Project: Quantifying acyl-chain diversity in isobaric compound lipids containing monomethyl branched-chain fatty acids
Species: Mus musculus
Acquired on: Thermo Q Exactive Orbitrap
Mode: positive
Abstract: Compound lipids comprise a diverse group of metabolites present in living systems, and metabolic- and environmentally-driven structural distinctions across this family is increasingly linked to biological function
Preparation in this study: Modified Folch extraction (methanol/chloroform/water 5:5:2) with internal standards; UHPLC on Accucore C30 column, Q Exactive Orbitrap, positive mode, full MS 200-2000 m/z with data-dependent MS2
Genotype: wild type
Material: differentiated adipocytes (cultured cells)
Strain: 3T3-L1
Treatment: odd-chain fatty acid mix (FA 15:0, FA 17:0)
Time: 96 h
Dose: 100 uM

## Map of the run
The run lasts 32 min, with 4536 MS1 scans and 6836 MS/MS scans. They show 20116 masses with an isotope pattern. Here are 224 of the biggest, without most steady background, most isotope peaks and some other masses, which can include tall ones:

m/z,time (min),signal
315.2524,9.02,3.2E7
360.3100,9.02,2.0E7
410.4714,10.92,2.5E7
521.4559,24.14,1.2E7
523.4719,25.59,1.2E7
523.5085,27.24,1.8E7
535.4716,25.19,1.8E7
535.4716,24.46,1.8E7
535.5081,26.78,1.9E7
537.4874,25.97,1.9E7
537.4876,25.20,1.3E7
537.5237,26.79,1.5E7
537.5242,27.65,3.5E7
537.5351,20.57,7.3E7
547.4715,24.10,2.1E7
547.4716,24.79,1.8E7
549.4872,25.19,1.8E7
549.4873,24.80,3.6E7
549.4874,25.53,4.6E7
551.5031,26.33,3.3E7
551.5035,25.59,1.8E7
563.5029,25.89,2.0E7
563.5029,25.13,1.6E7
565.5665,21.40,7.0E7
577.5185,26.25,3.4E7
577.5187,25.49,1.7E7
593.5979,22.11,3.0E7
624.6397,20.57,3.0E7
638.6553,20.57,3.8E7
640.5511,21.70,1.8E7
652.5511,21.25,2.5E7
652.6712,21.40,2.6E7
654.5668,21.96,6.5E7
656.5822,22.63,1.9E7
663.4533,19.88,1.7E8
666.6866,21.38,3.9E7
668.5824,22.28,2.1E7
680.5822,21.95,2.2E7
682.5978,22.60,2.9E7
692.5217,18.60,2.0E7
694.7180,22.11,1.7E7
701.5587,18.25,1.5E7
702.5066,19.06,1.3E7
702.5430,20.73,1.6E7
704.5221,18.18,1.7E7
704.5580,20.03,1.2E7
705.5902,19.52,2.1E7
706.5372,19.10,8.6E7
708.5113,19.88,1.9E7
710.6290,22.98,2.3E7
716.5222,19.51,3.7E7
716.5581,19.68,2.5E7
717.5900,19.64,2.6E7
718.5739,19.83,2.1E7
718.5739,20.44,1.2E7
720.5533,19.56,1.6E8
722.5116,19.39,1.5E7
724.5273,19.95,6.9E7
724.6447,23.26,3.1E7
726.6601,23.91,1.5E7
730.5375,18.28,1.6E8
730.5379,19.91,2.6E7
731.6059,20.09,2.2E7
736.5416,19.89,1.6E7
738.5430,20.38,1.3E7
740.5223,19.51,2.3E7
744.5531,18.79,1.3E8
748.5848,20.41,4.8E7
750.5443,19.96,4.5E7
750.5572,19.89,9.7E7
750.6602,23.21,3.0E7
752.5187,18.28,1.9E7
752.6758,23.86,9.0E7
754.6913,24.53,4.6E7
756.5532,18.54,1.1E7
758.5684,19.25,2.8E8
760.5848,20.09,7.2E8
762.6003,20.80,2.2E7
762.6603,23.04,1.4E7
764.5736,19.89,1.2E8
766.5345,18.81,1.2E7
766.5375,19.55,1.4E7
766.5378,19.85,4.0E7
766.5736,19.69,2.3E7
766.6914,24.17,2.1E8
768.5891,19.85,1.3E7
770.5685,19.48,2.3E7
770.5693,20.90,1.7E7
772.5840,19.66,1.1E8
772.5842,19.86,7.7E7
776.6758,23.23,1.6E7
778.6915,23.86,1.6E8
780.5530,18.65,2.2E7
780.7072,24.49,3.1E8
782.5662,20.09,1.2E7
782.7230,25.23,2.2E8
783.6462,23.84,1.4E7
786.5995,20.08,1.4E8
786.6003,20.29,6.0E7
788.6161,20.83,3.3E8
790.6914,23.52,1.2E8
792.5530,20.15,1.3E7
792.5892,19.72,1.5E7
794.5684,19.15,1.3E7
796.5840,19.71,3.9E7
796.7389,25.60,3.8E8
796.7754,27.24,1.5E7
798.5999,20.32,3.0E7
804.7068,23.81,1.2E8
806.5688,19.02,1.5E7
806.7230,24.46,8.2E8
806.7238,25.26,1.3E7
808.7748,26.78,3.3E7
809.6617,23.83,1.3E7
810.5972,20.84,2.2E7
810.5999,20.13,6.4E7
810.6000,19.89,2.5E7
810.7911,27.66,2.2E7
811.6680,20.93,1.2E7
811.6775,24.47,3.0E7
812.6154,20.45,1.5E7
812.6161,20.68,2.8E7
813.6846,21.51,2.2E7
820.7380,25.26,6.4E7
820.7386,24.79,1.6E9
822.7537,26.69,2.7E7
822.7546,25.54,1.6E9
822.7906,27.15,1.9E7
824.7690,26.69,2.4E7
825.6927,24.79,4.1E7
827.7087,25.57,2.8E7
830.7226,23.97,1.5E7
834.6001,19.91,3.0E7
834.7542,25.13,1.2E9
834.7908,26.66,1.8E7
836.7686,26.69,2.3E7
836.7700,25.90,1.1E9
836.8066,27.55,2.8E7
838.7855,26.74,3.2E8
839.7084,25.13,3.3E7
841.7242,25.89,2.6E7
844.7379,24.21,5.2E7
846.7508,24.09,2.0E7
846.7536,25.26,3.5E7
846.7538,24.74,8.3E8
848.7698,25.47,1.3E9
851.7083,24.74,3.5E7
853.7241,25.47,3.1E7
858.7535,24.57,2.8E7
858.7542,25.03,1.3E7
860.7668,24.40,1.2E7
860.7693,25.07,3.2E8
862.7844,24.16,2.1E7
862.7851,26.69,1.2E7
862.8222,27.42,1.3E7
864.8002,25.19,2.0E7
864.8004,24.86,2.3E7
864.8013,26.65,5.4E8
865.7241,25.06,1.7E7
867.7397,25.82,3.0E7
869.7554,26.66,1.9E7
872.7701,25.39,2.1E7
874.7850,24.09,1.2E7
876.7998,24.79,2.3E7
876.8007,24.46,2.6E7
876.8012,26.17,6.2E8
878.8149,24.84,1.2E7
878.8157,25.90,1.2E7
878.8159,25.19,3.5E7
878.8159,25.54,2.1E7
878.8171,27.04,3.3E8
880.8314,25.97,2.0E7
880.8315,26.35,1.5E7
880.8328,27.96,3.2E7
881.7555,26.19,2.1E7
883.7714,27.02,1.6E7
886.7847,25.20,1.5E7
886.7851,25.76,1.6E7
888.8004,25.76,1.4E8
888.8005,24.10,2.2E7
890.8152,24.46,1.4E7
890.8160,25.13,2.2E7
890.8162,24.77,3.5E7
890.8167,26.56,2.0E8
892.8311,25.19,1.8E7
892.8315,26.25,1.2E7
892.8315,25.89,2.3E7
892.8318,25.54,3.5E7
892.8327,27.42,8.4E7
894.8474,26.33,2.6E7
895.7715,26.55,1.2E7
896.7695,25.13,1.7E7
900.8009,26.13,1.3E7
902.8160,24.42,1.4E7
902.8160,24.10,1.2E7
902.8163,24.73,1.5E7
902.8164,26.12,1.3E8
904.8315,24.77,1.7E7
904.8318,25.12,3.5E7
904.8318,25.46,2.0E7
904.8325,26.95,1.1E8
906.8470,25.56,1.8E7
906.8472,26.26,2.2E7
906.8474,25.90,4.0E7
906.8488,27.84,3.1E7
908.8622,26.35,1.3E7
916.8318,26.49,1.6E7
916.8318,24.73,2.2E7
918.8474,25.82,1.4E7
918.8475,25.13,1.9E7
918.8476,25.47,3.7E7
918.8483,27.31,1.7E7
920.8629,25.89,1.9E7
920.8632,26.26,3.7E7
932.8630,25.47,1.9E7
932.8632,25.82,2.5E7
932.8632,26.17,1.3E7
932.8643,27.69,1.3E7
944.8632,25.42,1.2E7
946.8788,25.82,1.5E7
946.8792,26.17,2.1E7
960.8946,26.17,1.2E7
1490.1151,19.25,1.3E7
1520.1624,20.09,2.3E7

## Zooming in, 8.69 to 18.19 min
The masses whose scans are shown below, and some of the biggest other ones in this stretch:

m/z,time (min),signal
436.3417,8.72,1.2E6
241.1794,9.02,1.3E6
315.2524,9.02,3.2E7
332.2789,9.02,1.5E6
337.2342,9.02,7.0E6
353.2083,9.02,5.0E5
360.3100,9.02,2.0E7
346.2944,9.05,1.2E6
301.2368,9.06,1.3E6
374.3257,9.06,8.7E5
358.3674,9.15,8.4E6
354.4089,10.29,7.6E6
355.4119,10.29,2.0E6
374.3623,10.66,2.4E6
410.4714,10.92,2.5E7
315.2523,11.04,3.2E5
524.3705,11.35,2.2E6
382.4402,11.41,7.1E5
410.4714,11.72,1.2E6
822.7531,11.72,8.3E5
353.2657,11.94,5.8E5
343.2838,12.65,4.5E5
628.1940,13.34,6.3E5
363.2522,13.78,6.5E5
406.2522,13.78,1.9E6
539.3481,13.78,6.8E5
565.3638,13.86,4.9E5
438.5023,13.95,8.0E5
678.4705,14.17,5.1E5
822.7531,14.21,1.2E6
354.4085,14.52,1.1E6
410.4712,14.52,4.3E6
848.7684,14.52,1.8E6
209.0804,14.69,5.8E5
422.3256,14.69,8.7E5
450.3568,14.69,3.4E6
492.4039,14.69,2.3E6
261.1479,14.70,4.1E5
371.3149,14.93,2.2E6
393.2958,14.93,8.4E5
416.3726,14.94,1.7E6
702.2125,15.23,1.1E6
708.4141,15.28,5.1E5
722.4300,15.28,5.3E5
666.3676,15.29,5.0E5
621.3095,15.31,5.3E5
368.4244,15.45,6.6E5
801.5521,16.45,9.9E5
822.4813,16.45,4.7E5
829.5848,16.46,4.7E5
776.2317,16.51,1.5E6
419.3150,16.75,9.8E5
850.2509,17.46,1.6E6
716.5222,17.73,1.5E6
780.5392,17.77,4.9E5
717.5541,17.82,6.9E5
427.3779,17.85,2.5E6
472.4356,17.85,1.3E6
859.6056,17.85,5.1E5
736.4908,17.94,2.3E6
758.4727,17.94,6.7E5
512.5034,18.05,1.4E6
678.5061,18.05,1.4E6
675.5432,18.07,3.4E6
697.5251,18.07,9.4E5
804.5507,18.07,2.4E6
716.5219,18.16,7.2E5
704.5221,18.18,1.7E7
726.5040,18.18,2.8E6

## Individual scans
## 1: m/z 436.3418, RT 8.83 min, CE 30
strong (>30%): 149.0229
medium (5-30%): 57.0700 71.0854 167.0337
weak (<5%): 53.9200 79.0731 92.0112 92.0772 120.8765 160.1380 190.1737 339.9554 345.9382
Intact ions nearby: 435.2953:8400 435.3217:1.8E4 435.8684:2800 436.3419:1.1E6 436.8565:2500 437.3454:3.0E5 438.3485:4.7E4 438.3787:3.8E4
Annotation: Ion C26H46NO4+, likely [M+NH4]+ of C26H42O4; structure open. Estimated probability 0.91.
Candidates for C26H42O4 [M+NH4]+, with the chance of each:
- Dinonyl phthalate, CCCCCCCCCOC(=O)c1ccccc1C(=O)OCCCCCCCCC: 11%
- Octyl decyl phthalate, CCCCCCCCCCOC(=O)c1ccccc1C(=O)OCCCCCCCC: 5%
- 1-O-heptyl 2-O-undecyl benzene-1,2-dicarboxylate, CCCCCCCCCCCOC(=O)c1ccccc1C(=O)OCCCCCCC: 4%
- bis(2-ethylheptyl) benzene-1,2-dicarboxylate, CCCCCC(CC)COC(=O)c1ccccc1C(=O)OCC(CC)CCCCC: 3%
- something else: 77%
Peaks:
- m/z 167.0337 C8H7O4+
- m/z 149.0229 C8H5O3+
- m/z 71.0854 C5H11+
- m/z 57.0700 C4H9+

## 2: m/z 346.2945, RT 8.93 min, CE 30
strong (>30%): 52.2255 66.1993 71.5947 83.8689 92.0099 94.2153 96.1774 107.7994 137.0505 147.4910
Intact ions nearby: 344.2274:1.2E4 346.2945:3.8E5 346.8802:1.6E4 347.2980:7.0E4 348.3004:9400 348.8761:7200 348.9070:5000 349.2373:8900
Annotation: Best ion formula, uncertain: C19H40NO4+. Much of the strong signal is not assigned to this ion.

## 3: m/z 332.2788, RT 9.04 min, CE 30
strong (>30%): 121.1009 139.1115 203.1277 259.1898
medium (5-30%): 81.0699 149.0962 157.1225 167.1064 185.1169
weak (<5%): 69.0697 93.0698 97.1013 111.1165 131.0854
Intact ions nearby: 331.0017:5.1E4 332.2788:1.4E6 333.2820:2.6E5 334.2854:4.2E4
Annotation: Best structure, with high confidence: Dibutyl sebacate, CCCCOC(=O)CCCCCCCCC(=O)OCCCC (C18H34O4, [M+NH4]+). Estimated probability 0.93.
Candidates for C18H34O4 [M+NH4]+, with the chance of each:
- Dibutyl sebacate, CCCCOC(=O)CCCCCCCCC(=O)OCCCC: 93%
- something else: 7%
Peaks:
- m/z 259.1898 C14H27O4+ (*OC(=O)CCCCCCCCC(=O)OCCCC)
- m/z 203.1277 C10H19O4+
- m/z 167.1064 C10H15O2+
- m/z 157.1225 C9H17O2+ (*CCCCC(=O)OCCCC)
- m/z 149.0962 C10H13O+
- m/z 139.1115 C9H15O+
- m/z 121.1009 C9H13+
- m/z 81.0699 C6H9+

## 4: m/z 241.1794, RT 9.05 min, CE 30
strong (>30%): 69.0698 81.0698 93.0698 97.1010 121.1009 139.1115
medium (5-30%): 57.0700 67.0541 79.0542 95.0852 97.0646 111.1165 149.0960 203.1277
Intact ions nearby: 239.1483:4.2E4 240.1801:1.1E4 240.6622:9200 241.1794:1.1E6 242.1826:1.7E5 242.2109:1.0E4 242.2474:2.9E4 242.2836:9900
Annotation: The ion is C14H25O3+. Estimated probability 0.93. Class: Fatty Acyls.
Peaks:
- m/z 139.1115 C9H15O+
- m/z 121.1009 C9H13+
- m/z 111.1165 C8H15+
- m/z 97.1010 C7H13+
- m/z 97.0646 C6H9O+
- m/z 95.0852 C7H11+
- m/z 93.0698 C7H9+
- m/z 81.0698 C6H9+
- m/z 79.0542 C6H7+
- m/z 69.0698 C5H9+
- m/z 67.0541 C5H7+
- m/z 57.0700 C4H9+

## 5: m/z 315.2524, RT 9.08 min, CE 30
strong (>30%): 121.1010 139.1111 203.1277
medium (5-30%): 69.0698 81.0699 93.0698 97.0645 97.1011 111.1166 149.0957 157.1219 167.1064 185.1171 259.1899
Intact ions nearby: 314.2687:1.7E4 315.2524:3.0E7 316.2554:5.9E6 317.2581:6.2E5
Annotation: Comes out with scan 3, and the two masses fit one molecule, C18H34O4, as [M+NH4]+ there and [M+H]+ here. Neutral formula C18H34O4 ([M+H]+); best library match Dibutyl sebacate, SMILES CCCCOC(=O)CCCCCCCCC(=O)OCCCC.
Peaks:
- m/z 259.1899 C14H27O4+ (*OC(=O)CCCCCCCCC(=O)OCCCC)
- m/z 203.1277 C10H19O4+
- m/z 185.1171 C10H17O3+
- m/z 167.1064 C10H15O2+
- m/z 157.1219 C9H17O2+ (*CCCCC(=O)OCCCC)
- m/z 149.0957 C10H13O+
- m/z 139.1111 C9H15O+
- m/z 121.1010 C9H13+
- m/z 111.1166 C8H15+
- m/z 97.1011 C7H13+
- m/z 97.0645 C6H9O+
- m/z 93.0698 C7H9+
- m/z 81.0699 C6H9+
- m/z 69.0698 C5H9+

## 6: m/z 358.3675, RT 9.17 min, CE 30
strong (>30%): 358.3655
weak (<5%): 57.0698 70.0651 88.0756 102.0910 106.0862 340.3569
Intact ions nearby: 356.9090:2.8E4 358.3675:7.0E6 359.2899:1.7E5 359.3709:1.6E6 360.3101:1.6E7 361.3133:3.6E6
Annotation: The ion is C22H48NO2+. Estimated probability 1.00.
Peaks:
- m/z 358.3655 C22H48NO2+ (precursor)
- m/z 340.3569 C22H46NO+
- m/z 57.0698 C4H9+

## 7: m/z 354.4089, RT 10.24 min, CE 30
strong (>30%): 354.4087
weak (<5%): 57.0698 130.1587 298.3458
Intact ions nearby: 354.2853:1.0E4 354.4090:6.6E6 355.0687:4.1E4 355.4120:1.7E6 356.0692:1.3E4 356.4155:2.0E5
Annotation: The ion is C24H52N+. Estimated probability 1.00.
Peaks:
- m/z 354.4087 C24H52N+ (precursor)
- m/z 298.3458 C20H44N+
- m/z 130.1587 C8H20N+
- m/z 57.0698 C4H9+

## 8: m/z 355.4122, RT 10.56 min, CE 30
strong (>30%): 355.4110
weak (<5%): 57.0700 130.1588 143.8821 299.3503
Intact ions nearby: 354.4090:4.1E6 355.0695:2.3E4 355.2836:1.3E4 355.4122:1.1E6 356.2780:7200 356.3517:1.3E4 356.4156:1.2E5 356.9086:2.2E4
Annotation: The ion is C24H52N+. What was isolated is the M+1 isotope of that ion. Estimated probability 0.97.

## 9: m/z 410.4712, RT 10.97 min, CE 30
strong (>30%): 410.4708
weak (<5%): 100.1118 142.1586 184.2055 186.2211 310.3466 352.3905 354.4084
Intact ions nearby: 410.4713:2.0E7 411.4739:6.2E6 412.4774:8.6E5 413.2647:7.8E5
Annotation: The ion is C28H60N+. Estimated probability 1.00.
Peaks:
- m/z 410.4708 C28H60N+ (precursor)
- m/z 354.4084 C24H52N+
- m/z 310.3466 C21H44N+
- m/z 186.2211 C12H28N+
- m/z 184.2055 C12H26N+
- m/z 142.1586 C9H20N+
- m/z 100.1118 C6H14N+

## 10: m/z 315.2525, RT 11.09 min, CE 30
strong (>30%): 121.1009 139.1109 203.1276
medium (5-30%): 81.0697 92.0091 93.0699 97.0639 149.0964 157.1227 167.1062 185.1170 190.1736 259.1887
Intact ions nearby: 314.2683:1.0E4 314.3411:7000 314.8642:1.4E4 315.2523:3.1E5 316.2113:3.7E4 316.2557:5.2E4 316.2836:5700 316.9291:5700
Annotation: Putatively Dibutyl sebacate (C18H34O4, [M+H]+): CCCCOC(=O)CCCCCCCCC(=O)OCCCC.
Peaks:
- m/z 203.1276 C10H19O4+
- m/z 185.1170 C10H17O3+
- m/z 167.1062 C10H15O2+
- m/z 157.1227 C9H17O2+ (*CCCCC(=O)OCCCC)
- m/z 149.0964 C10H13O+
- m/z 139.1109 C9H15O+
- m/z 121.1009 C9H13+
- m/z 97.0639 C6H9O+
- m/z 93.0699 C7H9+
- m/z 81.0697 C6H9+

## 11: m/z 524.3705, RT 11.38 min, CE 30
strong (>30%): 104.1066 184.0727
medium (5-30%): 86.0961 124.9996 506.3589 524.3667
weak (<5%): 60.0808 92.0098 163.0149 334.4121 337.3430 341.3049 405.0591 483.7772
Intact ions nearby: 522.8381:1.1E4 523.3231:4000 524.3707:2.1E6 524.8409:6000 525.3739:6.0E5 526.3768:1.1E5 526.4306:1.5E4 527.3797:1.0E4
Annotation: [M+H]+ of LPC 18:0, C26H54NO7P (rule-based lipid annotation).
Peaks:
- m/z 524.3667 C26H55NO7P+ (precursor)
- m/z 506.3589 C26H53NO6P+
- m/z 184.0727 C5H15NO4P+
- m/z 124.9996 C2H6O4P+
- m/z 104.1066 C5H14NO+
- m/z 86.0961 C5H12N+
- m/z 60.0808 C3H10N+

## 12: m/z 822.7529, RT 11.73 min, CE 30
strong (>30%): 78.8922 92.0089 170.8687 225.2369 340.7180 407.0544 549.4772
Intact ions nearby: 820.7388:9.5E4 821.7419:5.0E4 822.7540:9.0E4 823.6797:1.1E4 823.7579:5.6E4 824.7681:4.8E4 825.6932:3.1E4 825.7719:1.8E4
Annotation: Best ion formula, uncertain: C51H100NO6+. Much of the strong signal is not assigned to this ion.

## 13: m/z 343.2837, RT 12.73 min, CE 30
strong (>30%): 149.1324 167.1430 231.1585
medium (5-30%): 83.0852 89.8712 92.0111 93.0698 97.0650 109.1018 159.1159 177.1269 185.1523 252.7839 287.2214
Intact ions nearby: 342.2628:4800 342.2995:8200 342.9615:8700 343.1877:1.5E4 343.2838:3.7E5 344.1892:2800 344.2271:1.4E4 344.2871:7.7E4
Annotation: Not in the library, but it fragments like Dibutyl sebacate (CCCCOC(=O)CCCCCCCCC(=O)OCCCC) offset by +28.0313 = +C2H4. That gives C20H38O4 ([M+H]+). The formula is firmer than the structure.
Peaks:
- m/z 287.2214 C16H31O4+
- m/z 231.1585 C12H23O4+
- m/z 185.1523 C11H21O2+
- m/z 177.1269 C12H17O+
- m/z 167.1430 C11H19O+
- m/z 159.1159 C12H15+
- m/z 149.1324 C11H17+
- m/z 109.1018 C8H13+
- m/z 97.0650 C6H9O+
- m/z 93.0698 C7H9+
- m/z 83.0852 C6H11+

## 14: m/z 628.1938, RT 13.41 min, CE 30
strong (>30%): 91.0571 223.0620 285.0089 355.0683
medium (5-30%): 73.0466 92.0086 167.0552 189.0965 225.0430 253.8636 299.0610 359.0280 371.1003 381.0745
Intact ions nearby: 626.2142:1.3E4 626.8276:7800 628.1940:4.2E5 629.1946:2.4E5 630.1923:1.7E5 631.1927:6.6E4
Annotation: Reads as siloxane background ion. Estimated probability 0.95.

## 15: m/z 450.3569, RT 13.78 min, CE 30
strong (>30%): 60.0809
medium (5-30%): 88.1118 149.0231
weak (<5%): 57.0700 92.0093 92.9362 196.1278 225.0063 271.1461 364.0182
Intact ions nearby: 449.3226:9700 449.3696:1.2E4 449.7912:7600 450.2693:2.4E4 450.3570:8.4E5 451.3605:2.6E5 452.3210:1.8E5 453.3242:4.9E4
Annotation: Best ion formula, uncertain: C27H48NO4+. Estimated probability 0.56.
Peaks:
- m/z 149.0231 C8H5O3+
- m/z 88.1118 C5H14N+
- m/z 60.0809 C3H10N+

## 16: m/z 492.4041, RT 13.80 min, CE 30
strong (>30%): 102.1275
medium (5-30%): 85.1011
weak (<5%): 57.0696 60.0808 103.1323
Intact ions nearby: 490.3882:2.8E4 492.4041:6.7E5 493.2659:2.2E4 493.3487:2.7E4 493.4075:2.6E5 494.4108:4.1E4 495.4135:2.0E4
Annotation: Best ion formula, uncertain: C30H54NO4+. Estimated probability 0.81.
Peaks:
- m/z 85.1011 C6H13+

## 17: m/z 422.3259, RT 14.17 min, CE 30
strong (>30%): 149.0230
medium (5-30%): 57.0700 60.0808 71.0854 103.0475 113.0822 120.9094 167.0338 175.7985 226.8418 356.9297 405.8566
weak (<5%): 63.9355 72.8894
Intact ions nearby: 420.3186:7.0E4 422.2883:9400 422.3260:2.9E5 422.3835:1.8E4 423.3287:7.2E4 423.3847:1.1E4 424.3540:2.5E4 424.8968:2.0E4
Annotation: Ion C25H44NO4+, likely [M+NH4]+ of C25H40O4; structure open. Estimated probability 0.91. Class: Benzene and substituted derivatives.
Peaks:
- m/z 167.0338 C8H7O4+
- m/z 149.0230 C8H5O3+
- m/z 71.0854 C5H11+
- m/z 57.0700 C4H9+

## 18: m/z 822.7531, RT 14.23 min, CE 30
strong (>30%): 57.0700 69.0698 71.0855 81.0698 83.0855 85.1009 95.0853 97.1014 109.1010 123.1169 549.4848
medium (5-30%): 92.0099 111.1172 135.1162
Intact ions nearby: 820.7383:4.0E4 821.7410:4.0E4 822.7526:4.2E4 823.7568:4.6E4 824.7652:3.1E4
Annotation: Best ion formula, uncertain: C51H100NO6+.
Peaks:
- m/z 549.4848 C35H65O4+
- m/z 135.1162 C10H15+
- m/z 123.1169 C9H15+
- m/z 111.1172 C8H15+
- m/z 109.1010 C8H13+
- m/z 97.1014 C7H13+
- m/z 95.0853 C7H11+
- m/z 85.1009 C6H13+
- m/z 83.0855 C6H11+
- m/z 81.0698 C6H9+
- m/z 71.0855 C5H11+
- m/z 69.0698 C5H9+
- m/z 57.0700 C4H9+

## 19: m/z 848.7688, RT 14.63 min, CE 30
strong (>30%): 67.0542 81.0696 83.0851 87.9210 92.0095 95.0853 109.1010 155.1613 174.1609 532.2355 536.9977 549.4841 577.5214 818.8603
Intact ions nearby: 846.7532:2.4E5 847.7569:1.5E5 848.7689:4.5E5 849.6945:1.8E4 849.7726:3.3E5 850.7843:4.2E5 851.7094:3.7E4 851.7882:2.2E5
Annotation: Ion C53H102NO6+, likely [M+NH4]+ of C53H98O6; structure open. Estimated probability 1.00.
Peaks:
- m/z 109.1010 C8H13+
- m/z 95.0853 C7H11+
- m/z 83.0851 C6H11+
- m/z 81.0696 C6H9+
- m/z 67.0542 C5H7+

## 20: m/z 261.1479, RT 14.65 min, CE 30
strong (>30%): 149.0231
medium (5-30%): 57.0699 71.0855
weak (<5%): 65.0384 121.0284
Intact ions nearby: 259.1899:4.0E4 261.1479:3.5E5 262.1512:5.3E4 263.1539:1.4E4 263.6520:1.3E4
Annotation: The ion is C16H21O3+. Estimated probability 1.00. Class: Benzene and substituted derivatives.
Peaks:
- m/z 149.0231 C8H5O3+
- m/z 71.0855 C5H11+
- m/z 57.0699 C4H9+

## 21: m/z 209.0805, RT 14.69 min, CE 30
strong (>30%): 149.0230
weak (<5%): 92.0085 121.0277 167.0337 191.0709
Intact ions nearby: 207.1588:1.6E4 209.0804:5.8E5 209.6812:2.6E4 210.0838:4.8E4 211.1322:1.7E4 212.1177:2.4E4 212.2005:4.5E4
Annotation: The ion is C11H13O4+. Estimated probability 1.00.
Peaks:
- m/z 149.0230 C8H5O3+

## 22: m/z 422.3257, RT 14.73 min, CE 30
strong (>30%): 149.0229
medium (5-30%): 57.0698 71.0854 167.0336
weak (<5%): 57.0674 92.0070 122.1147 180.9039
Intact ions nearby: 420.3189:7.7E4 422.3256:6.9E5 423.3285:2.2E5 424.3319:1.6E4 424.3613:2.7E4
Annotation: Ion C25H44NO4+, likely [M+NH4]+ of C25H40O4; structure open. Estimated probability 0.93.
Peaks:
- m/z 167.0336 C8H7O4+
- m/z 149.0229 C8H5O3+
- m/z 71.0854 C5H11+
- m/z 57.0698 C4H9+

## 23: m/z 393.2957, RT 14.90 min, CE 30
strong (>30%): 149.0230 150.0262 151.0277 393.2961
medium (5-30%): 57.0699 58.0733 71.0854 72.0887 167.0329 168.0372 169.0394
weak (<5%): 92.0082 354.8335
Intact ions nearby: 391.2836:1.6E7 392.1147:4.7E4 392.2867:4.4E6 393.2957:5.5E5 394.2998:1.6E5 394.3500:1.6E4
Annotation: The ion is C22H42NaO4+.

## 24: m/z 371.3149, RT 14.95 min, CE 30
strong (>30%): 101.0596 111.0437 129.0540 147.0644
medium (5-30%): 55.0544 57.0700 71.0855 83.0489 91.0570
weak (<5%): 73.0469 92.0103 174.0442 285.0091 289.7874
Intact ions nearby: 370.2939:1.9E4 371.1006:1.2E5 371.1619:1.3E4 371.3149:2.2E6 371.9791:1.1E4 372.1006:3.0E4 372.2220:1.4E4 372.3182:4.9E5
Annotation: Neutral formula C22H42O4 ([M+H]+); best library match Di(2-ethylhexyl) adipate, SMILES CCCCC(CC)COC(=O)CCCCC(=O)OCC(CC)CCCC.
Peaks:
- m/z 147.0644 C6H11O4+
- m/z 129.0540 C6H9O3+
- m/z 111.0437 C6H7O2+
- m/z 101.0596 C5H9O2+
- m/z 83.0489 C5H7O+
- m/z 71.0855 C5H11+
- m/z 57.0700 C4H9+ (*CCCC)
- m/z 55.0544 C4H7+

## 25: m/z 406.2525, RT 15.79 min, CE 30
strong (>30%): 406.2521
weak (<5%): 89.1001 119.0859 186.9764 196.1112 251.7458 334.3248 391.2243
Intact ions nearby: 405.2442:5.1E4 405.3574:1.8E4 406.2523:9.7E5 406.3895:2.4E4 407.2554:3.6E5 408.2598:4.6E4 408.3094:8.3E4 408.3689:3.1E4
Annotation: The ion is C30H32N+. This scan alone may not settle the call.

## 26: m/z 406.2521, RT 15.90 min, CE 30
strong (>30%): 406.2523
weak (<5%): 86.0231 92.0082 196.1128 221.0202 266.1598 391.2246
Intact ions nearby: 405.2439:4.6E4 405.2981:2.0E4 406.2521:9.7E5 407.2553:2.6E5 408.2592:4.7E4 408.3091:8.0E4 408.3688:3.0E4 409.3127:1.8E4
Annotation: The ion is C30H32N+. This scan alone may not settle the call.

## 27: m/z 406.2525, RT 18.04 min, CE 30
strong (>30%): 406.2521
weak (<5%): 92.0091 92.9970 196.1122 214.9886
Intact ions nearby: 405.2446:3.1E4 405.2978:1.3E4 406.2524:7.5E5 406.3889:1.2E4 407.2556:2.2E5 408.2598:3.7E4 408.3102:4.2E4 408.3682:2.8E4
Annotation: Best ion formula, uncertain: C30H32N+. This scan alone may not settle the call.

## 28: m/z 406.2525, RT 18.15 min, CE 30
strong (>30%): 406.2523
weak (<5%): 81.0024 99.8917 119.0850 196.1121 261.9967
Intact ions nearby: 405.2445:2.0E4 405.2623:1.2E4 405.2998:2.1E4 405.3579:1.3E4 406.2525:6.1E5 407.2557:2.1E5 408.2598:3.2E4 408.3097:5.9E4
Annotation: [M+H]+ of C30H31N; best candidate, uncertain: diAMS, CC(C)(c1ccccc1)c1ccc(Nc2ccc(C(C)(C)c3ccccc3)cc2)cc1.

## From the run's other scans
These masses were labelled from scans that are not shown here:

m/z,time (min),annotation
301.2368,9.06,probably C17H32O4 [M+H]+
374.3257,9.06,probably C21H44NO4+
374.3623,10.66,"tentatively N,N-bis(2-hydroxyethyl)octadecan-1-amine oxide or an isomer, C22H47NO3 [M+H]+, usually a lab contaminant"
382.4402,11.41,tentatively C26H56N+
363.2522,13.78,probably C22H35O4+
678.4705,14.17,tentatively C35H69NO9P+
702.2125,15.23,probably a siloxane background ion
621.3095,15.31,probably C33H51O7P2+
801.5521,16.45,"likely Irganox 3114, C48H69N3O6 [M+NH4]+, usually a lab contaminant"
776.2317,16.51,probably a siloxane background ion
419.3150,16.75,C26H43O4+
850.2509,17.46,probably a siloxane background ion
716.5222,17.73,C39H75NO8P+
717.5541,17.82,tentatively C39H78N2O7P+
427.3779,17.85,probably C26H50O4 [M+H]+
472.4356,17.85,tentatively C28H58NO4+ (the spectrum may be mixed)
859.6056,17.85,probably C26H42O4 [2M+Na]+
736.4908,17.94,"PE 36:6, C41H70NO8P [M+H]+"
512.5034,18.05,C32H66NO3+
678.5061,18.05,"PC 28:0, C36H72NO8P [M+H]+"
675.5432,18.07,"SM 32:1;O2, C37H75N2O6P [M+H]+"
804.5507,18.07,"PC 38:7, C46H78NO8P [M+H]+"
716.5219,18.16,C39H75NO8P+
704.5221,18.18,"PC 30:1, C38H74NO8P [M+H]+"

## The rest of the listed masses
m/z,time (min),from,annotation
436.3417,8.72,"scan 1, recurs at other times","probably C26H42O4 [M+NH4]+ (perhaps background, or a peak's tail)"
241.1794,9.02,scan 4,C14H25O3+
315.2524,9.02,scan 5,"putatively Dibutyl sebacate, C18H34O4 [M+H]+, usually a lab contaminant"
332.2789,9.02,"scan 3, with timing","probably [M+NH4]+ of the molecule that gives 315.2524 (putatively Dibutyl sebacate), usually a lab contaminant"
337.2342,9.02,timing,"probably [M+Na]+ of the molecule that gives 315.2524 (putatively Dibutyl sebacate), usually a lab contaminant"
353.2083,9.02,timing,"probably [M+K]+ of the molecule that gives 315.2524 (putatively Dibutyl sebacate), usually a lab contaminant"
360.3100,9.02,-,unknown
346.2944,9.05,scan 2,tentatively C19H40NO4+ (the spectrum may be mixed)
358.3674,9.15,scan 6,C22H48NO2+
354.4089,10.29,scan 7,C24H52N+
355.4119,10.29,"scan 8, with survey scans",probably an isotope peak of 354.4089
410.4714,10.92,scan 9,C28H60N+
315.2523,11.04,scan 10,"putatively Dibutyl sebacate, C18H34O4 [M+H]+, usually a lab contaminant"
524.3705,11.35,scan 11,"LPC 18:0, C26H54NO7P [M+H]+"
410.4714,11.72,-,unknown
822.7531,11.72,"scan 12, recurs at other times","tentatively C51H100NO6+ (the spectrum may be mixed) (perhaps background, or a peak's tail)"
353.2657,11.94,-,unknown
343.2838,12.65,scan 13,probably C20H38O4 [M+H]+
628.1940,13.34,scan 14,probably a siloxane background ion
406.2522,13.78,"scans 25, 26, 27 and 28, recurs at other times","tentatively diAMS, C30H31N [M+H]+, usually a lab contaminant (perhaps background, or a peak's tail)"
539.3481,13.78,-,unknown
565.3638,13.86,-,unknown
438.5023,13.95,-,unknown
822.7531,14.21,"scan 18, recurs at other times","tentatively C51H100NO6+ (perhaps background, or a peak's tail)"
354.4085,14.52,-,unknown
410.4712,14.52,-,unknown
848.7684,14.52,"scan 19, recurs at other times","probably C53H98O6 [M+NH4]+ (perhaps background, or a peak's tail)"
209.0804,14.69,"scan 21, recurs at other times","C11H13O4+ (perhaps background, or a peak's tail)"
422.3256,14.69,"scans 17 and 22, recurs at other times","probably C25H40O4 [M+NH4]+ (perhaps background, or a peak's tail)"
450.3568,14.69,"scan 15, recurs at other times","tentatively C27H48NO4+ (perhaps background, or a peak's tail)"
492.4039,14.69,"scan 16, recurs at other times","tentatively C30H54NO4+ (perhaps background, or a peak's tail)"
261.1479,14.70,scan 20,C16H21O3+
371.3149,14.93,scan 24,"putatively Di(2-ethylhexyl) adipate, C22H42O4 [M+H]+, usually a lab contaminant"
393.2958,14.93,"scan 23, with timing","probably [M+Na]+ of the molecule that gives 371.3149 (putatively Di(2-ethylhexyl) adipate), usually a lab contaminant"
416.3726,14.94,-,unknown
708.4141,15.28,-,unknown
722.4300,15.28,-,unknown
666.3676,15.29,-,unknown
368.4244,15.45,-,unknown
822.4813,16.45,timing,"probably [M+K]+ of the molecule that gives 801.5521 (likely Irganox 3114), usually a lab contaminant"
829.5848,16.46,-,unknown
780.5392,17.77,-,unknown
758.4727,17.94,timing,probably [M+Na]+ of the molecule that gives 736.4908 (PE 36:6)
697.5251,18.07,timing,probably [M+Na]+ of the molecule that gives 675.5432 (SM 32:1;O2)
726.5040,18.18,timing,probably [M+Na]+ of the molecule that gives 704.5221 (PC 30:1)

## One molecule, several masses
- At 9.02 min, 4 masses probably come from one molecule, putatively Dibutyl sebacate (C18H34O4), usually a lab contaminant: 315.2524 [M+H]+, 337.2342 [M+Na]+, 332.2789 [M+NH4]+ and 353.2083 [M+K]+.
- At 14.93 min, 2 masses probably come from one molecule, putatively Di(2-ethylhexyl) adipate (C22H42O4), usually a lab contaminant: 371.3149 [M+H]+ and 393.2958 [M+Na]+.
- At 16.45 min, 2 masses probably come from one molecule, likely Irganox 3114 (C48H69N3O6), usually a lab contaminant: 801.5521 [M+NH4]+ and 822.4813 [M+K]+.
- At 17.94 min, 2 masses probably come from one molecule, PE 36:6 (C41H70NO8P): 736.4908 [M+H]+ and 758.4727 [M+Na]+.
- At 18.07 min, 2 masses probably come from one molecule, SM 32:1;O2 (C37H75N2O6P): 675.5432 [M+H]+ and 697.5251 [M+Na]+.
- At 18.18 min, 2 masses probably come from one molecule, PC 30:1 (C38H74NO8P): 704.5221 [M+H]+ and 726.5040 [M+Na]+.